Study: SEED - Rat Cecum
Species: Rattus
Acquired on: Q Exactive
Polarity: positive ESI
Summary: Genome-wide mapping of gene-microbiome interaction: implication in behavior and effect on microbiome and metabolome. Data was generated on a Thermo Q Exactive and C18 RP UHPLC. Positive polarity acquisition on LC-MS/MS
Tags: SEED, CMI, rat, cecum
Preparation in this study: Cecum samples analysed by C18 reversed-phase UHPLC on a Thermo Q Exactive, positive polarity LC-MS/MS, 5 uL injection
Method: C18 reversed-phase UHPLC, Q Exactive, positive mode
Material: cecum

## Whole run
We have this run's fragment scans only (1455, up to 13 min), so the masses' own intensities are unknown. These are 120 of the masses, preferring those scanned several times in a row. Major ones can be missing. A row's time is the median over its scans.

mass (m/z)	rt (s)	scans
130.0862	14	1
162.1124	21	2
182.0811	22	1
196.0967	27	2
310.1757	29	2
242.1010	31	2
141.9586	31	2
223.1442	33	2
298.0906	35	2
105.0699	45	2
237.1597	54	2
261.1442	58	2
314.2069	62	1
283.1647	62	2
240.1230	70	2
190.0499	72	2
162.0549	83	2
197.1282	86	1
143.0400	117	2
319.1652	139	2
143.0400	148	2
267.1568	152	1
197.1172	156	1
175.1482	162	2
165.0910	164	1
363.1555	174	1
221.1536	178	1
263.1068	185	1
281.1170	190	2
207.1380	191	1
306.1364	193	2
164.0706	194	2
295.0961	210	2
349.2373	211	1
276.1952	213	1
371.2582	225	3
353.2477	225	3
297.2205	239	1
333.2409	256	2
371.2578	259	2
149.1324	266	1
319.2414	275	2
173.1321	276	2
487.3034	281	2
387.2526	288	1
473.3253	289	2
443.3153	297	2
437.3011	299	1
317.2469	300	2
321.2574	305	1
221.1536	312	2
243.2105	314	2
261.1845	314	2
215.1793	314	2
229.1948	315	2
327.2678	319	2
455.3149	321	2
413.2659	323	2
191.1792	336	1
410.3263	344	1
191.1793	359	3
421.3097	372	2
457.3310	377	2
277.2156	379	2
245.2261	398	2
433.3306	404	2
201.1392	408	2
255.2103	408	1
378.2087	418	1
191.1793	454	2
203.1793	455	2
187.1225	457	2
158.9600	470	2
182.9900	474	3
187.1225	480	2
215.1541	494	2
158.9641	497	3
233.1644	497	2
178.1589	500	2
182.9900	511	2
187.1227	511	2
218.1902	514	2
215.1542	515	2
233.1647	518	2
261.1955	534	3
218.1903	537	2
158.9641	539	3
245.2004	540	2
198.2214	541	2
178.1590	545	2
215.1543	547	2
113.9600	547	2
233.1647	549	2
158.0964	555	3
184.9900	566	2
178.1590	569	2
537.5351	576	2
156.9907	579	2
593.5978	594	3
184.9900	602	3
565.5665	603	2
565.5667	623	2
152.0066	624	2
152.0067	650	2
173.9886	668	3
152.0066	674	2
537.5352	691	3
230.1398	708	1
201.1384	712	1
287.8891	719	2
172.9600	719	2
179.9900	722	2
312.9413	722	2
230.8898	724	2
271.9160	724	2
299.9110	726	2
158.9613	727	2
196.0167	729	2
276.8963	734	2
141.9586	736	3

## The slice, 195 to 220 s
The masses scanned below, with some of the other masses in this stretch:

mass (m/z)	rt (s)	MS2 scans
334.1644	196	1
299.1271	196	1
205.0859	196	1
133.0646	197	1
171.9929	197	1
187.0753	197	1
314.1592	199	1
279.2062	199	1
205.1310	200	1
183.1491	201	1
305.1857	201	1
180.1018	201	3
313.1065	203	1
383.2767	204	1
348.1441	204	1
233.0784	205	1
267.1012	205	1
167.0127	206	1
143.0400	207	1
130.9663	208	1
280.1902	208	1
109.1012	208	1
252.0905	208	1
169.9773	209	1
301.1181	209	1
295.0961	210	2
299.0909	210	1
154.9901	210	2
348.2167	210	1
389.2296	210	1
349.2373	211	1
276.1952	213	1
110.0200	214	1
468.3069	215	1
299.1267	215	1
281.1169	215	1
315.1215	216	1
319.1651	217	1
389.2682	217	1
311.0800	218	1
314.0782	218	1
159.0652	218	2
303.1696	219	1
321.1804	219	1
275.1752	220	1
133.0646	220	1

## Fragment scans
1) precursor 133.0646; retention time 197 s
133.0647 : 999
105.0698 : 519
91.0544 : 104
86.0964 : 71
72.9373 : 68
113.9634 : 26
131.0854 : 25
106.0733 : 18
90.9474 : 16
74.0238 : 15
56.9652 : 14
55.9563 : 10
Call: Precursor loses CO to 105.0698, C2H2O to 91.0544. Fragments with one fitting formula: 105.0698 C8H9+, 91.0544 C7H7+, 86.0964 C5H12N+. Commonly read as 91.0544 (benzyl or tropylium), though other structures fit. No confident formula. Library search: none.

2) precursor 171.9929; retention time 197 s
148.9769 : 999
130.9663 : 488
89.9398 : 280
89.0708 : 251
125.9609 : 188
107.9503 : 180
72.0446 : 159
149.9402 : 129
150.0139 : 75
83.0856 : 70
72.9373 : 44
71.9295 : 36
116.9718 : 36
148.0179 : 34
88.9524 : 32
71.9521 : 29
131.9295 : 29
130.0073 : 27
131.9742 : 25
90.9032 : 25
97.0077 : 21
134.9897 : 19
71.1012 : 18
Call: Likely inorganic or metal-containing ion.

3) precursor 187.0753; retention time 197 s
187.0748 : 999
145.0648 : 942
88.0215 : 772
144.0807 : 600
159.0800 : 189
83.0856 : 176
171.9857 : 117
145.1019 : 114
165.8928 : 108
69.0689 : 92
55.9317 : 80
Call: Ion formula C12H11O2+; adduct and structure open.

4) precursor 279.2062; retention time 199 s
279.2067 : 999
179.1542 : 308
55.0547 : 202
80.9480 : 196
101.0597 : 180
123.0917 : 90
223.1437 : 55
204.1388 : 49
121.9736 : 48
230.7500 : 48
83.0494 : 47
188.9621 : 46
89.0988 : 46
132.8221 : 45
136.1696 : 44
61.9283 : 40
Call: Best ion formula, uncertain: C16H27N2O2+.
Annotated peaks: 279.2067 precursor; 223.1437 C12H19N2O2+ (loss of C4H8); 204.1388 C13H18NO+ (loss of C3H9NO); 179.1542 C11H19N2+; 123.0917 C7H11N2+; 101.0597 C5H9O2+; 83.0494 C5H7O+; 55.0547 C4H7+

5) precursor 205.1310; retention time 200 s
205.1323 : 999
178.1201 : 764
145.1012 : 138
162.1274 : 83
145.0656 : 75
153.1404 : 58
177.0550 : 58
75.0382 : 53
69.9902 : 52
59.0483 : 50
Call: Ion formula C10H18N2NaO+; adduct and structure open. This scan alone may not settle the call.
Annotated peaks: 205.1323 precursor; 178.1201 C9H17NNaO+ (loss of HCN); 59.0483 C3H7O+

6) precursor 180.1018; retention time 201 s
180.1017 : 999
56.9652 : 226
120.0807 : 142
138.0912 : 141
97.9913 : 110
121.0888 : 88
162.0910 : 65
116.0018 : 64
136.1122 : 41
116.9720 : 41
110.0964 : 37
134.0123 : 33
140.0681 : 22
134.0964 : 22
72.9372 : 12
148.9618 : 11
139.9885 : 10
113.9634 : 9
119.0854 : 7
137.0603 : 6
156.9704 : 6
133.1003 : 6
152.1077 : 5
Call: Ion formula C10H14NO2+; adduct and structure open.
Annotated peaks: 180.1017 precursor; 162.0910 C10H12NO+ (loss of H2O); 138.0912 C8H12NO+ (loss of C2H2O); 136.1122 C9H14N+ (loss of CO2); 134.0964 C9H12N+ (loss of CH2O2); 121.0888 C8H11N+•; 120.0807 C8H10N+ (loss of C2H4O2); 110.0964 C7H12N+ (loss of C3H2O2)

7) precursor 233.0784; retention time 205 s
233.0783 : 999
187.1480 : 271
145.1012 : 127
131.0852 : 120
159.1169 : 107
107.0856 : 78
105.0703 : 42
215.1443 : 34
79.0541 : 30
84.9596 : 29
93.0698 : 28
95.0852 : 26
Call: Ion C11H14NaO4+, likely [M+Na]+ of C11H14O4; structure open.

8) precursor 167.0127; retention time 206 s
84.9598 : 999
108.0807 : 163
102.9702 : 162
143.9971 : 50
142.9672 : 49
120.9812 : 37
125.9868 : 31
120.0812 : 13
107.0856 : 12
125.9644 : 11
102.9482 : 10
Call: Likely inorganic or metal-containing ion.

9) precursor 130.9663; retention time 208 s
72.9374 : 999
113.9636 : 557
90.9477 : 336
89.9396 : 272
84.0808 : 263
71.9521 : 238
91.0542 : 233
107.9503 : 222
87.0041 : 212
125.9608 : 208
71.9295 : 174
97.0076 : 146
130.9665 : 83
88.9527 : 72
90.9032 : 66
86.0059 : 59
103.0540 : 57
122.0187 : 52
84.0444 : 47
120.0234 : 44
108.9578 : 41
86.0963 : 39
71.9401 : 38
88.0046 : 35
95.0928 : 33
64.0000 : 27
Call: Likely inorganic or metal-containing ion.

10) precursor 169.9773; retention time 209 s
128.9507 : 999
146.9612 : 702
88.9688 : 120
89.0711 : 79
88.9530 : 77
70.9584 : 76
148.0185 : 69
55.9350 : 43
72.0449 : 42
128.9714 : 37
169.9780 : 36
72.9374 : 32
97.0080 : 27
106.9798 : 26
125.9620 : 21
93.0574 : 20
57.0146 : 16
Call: Likely inorganic or metal-containing ion.

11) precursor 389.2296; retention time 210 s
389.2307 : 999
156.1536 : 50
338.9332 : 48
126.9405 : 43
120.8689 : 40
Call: Ion formula C21H34NaO5+; adduct and structure open. This scan alone may not settle the call.

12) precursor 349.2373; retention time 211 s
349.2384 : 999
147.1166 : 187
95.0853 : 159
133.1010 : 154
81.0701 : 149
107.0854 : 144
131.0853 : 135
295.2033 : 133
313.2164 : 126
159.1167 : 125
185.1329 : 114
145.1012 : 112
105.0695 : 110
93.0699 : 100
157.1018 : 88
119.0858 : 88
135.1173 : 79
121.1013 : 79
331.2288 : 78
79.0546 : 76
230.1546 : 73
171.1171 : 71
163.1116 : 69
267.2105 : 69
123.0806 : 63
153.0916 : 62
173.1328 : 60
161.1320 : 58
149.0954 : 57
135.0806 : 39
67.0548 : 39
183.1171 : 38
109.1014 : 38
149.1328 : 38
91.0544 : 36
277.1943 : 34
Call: [M+H]+ of C21H32O4; probably Alfadolone, CC12CC(=O)C3C(CCC4CC(O)CCC43C)C1CCC2C(=O)CO or a near isomer. Likely class: Steroids and steroid derivatives.
Annotated peaks: 349.2384 precursor; 313.2164 C21H29O2+ (loss of 2 H2O); 277.1943 C21H25+; 267.2105 C20H27+; 185.1329 C14H17+; 183.1171 C14H15+; 173.1328 C13H17+; 171.1171 C13H15+; 163.1116 C11H15O+; 161.1320 C12H17+; 159.1167 C12H15+; 157.1018 C12H13+; 153.0916 C9H13O2+; 149.1328 C11H17+; 149.0954 C10H13O+; 147.1166 C11H15+; 145.1012 C11H13+; 135.1173 C10H15+; 135.0806 C9H11O+; 133.1010 C10H13+; 131.0853 C10H11+; 123.0806 C8H11O+; 121.1013 C9H13+; 119.0858 C9H11+; 109.1014 C8H13+; 107.0854 C8H11+; 105.0695 C8H9+; 95.0853 C7H11+; 93.0699 C7H9+; 91.0544 C7H7+; 81.0701 C6H9+; 79.0546 C6H7+; 67.0548 C5H7+
Ranked candidates for C21H32O4 [M+H]+: Alfadolone, CC12CC(=O)C3C(CCC4CC(O)CCC43C)C1CCC2C(=O)CO (0.33); CC1(O)CCC2C(CCC3C2C(=O)CC2(C)C(C(=O)CO)CCC32)C1 (0.07); CC12CC(=O)C3C(CCC4CC(O)CCC43C)C1CCC2CC(=O)O (0.07); CC(=O)C1CCC2C3CCC4CC(O)C(O)CC4(C)C3C(=O)CC12C (0.05); other (0.48)

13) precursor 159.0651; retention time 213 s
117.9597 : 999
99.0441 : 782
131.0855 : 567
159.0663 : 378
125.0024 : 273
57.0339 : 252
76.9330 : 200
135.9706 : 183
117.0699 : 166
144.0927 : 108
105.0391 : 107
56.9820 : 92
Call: Best ion formula, uncertain: C7H11O4+. This scan alone may not settle the call.

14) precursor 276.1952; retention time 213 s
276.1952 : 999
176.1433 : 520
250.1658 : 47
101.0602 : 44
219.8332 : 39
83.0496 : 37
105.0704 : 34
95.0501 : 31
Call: Ion C17H26NO2+, likely [M+H]+ of C17H25NO2; structure open. This scan alone may not settle the call.
Annotated peaks: 276.1952 precursor; 176.1433 C12H18N+; 105.0704 C8H9+; 101.0602 C5H9O2+; 95.0501 C6H7O+; 83.0496 C5H7O+

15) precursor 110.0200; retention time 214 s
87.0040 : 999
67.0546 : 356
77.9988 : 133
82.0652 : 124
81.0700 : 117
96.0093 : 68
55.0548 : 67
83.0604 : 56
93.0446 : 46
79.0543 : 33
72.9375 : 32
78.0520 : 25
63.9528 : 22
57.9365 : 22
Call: Likely inorganic or metal-containing ion. This scan alone may not settle the call.

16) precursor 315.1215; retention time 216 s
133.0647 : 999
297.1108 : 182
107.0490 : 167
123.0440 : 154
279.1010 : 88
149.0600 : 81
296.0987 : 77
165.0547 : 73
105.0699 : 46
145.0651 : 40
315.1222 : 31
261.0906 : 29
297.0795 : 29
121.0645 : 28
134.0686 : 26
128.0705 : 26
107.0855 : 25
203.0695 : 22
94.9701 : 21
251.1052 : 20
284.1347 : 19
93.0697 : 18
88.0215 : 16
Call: Ion C18H19O5+, likely [M+H]+ of C18H18O5; structure open. Likely class: Furanoid lignans.
Annotated peaks: 315.1222 precursor; 297.1108 C18H17O4+ (loss of H2O); 279.1010 C18H15O3+ (loss of 2 H2O); 165.0547 C9H9O3+; 149.0600 C9H9O2+; 133.0647 C9H9O+; 123.0440 C7H7O2+; 107.0490 C7H7O+; 105.0699 C8H9+
Ranked candidates for C18H18O5 [M+H]+: 5-Hydroxyenterolactone, O=C1OCC(Cc2cccc(O)c2)C1Cc1cc(O)cc(O)c1 (0.26); 4'-Hydroxyenterolactone, O=C1OCC(Cc2ccc(O)c(O)c2)C1Cc1cccc(O)c1 (0.10); 4-Hydroxyenterolactone, O=C1OCC(Cc2cccc(O)c2)C1Cc1ccc(O)c(O)c1 (0.08); 6'-Hydroxyenterolactone, O=C1OCC(Cc2cc(O)ccc2O)C1Cc1cccc(O)c1 (0.04); 6-Hydroxyenterolactone, O=C1OCC(Cc2cccc(O)c2)C1Cc1cc(O)ccc1O (0.04); other (0.48)

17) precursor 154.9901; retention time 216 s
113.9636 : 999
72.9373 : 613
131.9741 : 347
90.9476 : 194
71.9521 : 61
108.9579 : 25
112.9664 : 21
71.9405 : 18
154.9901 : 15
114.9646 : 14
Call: Likely inorganic or metal-containing ion.

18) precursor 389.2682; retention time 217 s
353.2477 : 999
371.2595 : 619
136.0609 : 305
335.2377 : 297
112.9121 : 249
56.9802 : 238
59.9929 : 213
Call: Ion formula C24H37O4+; adduct and structure open.

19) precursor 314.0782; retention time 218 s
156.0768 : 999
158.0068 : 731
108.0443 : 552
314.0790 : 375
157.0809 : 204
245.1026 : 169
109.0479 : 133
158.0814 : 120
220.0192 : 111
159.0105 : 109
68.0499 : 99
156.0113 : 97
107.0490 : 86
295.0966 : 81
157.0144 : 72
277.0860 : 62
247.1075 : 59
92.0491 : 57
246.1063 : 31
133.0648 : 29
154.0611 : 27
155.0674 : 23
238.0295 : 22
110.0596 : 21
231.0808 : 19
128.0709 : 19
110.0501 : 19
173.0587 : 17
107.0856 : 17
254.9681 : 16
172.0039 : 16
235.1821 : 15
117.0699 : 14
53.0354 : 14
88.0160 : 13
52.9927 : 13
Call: Fragments with one fitting formula: 158.0814 C7H12NO3+, 156.0768 C6H10N3O2+, 108.0443 C6H6NO+, 107.0490 C7H7O+, 92.0491 C6H6N+, 68.0499 C4H6N+. No confident formula. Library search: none.

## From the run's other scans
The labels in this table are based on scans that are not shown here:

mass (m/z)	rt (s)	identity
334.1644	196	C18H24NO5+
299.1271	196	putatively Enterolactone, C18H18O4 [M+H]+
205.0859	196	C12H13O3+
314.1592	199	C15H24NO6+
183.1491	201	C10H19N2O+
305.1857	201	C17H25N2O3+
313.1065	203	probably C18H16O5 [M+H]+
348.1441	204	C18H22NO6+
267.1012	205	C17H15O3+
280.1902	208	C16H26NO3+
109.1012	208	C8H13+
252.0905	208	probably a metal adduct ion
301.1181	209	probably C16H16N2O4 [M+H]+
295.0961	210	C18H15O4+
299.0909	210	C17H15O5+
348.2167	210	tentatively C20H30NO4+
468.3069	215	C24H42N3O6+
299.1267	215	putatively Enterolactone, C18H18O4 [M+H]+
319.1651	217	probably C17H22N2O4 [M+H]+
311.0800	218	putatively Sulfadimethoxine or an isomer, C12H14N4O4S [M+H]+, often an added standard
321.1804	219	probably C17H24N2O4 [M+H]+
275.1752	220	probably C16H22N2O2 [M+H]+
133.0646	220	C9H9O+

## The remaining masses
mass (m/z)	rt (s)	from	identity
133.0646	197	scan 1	no label
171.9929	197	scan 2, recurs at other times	probably an inorganic or metal-containing ion (perhaps background, or a peak's tail)
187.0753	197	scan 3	probably C12H11O2+
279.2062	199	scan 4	tentatively C16H27N2O2+
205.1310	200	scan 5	probably C10H18N2NaO+
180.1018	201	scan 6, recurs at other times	C10H14NO2+ (perhaps background, or a peak's tail)
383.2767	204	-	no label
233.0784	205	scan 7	probably C11H14O4 [M+Na]+
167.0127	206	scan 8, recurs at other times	probably an inorganic or metal-containing ion (perhaps background, or a peak's tail)
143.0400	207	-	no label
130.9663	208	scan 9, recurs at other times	probably an inorganic or metal-containing ion (perhaps background, or a peak's tail)
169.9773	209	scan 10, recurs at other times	probably an inorganic or metal-containing ion (perhaps background, or a peak's tail)
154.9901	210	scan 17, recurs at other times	probably an inorganic or metal-containing ion (perhaps background, or a peak's tail)
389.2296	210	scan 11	probably C21H34NaO5+
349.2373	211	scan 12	likely Alfadolone or an isomer, C21H32O4 [M+H]+
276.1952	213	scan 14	probably C17H25NO2 [M+H]+
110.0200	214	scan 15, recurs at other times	probably an inorganic or metal-containing ion (perhaps background, or a peak's tail)
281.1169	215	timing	probably [M+H-H2O]+ of the molecule that gives 299.1267 (putatively Enterolactone)
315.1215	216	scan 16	probably C18H18O5 [M+H]+
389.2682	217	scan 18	probably C24H37O4+
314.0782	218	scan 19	no label
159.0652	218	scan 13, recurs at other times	tentatively C7H11O4+ (perhaps background, or a peak's tail)
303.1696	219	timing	probably [M+H-H2O]+ of the molecule that gives 321.1804 (C17H24N2O4)

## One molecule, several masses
- At 215 s, 2 masses probably come from one molecule, putatively Enterolactone (C18H18O4): 299.1267 [M+H]+ and 281.1169 [M+H-H2O]+.
- At 219 s, 2 masses probably come from one molecule, C17H24N2O4: 321.1804 [M+H]+ and 303.1696 [M+H-H2O]+.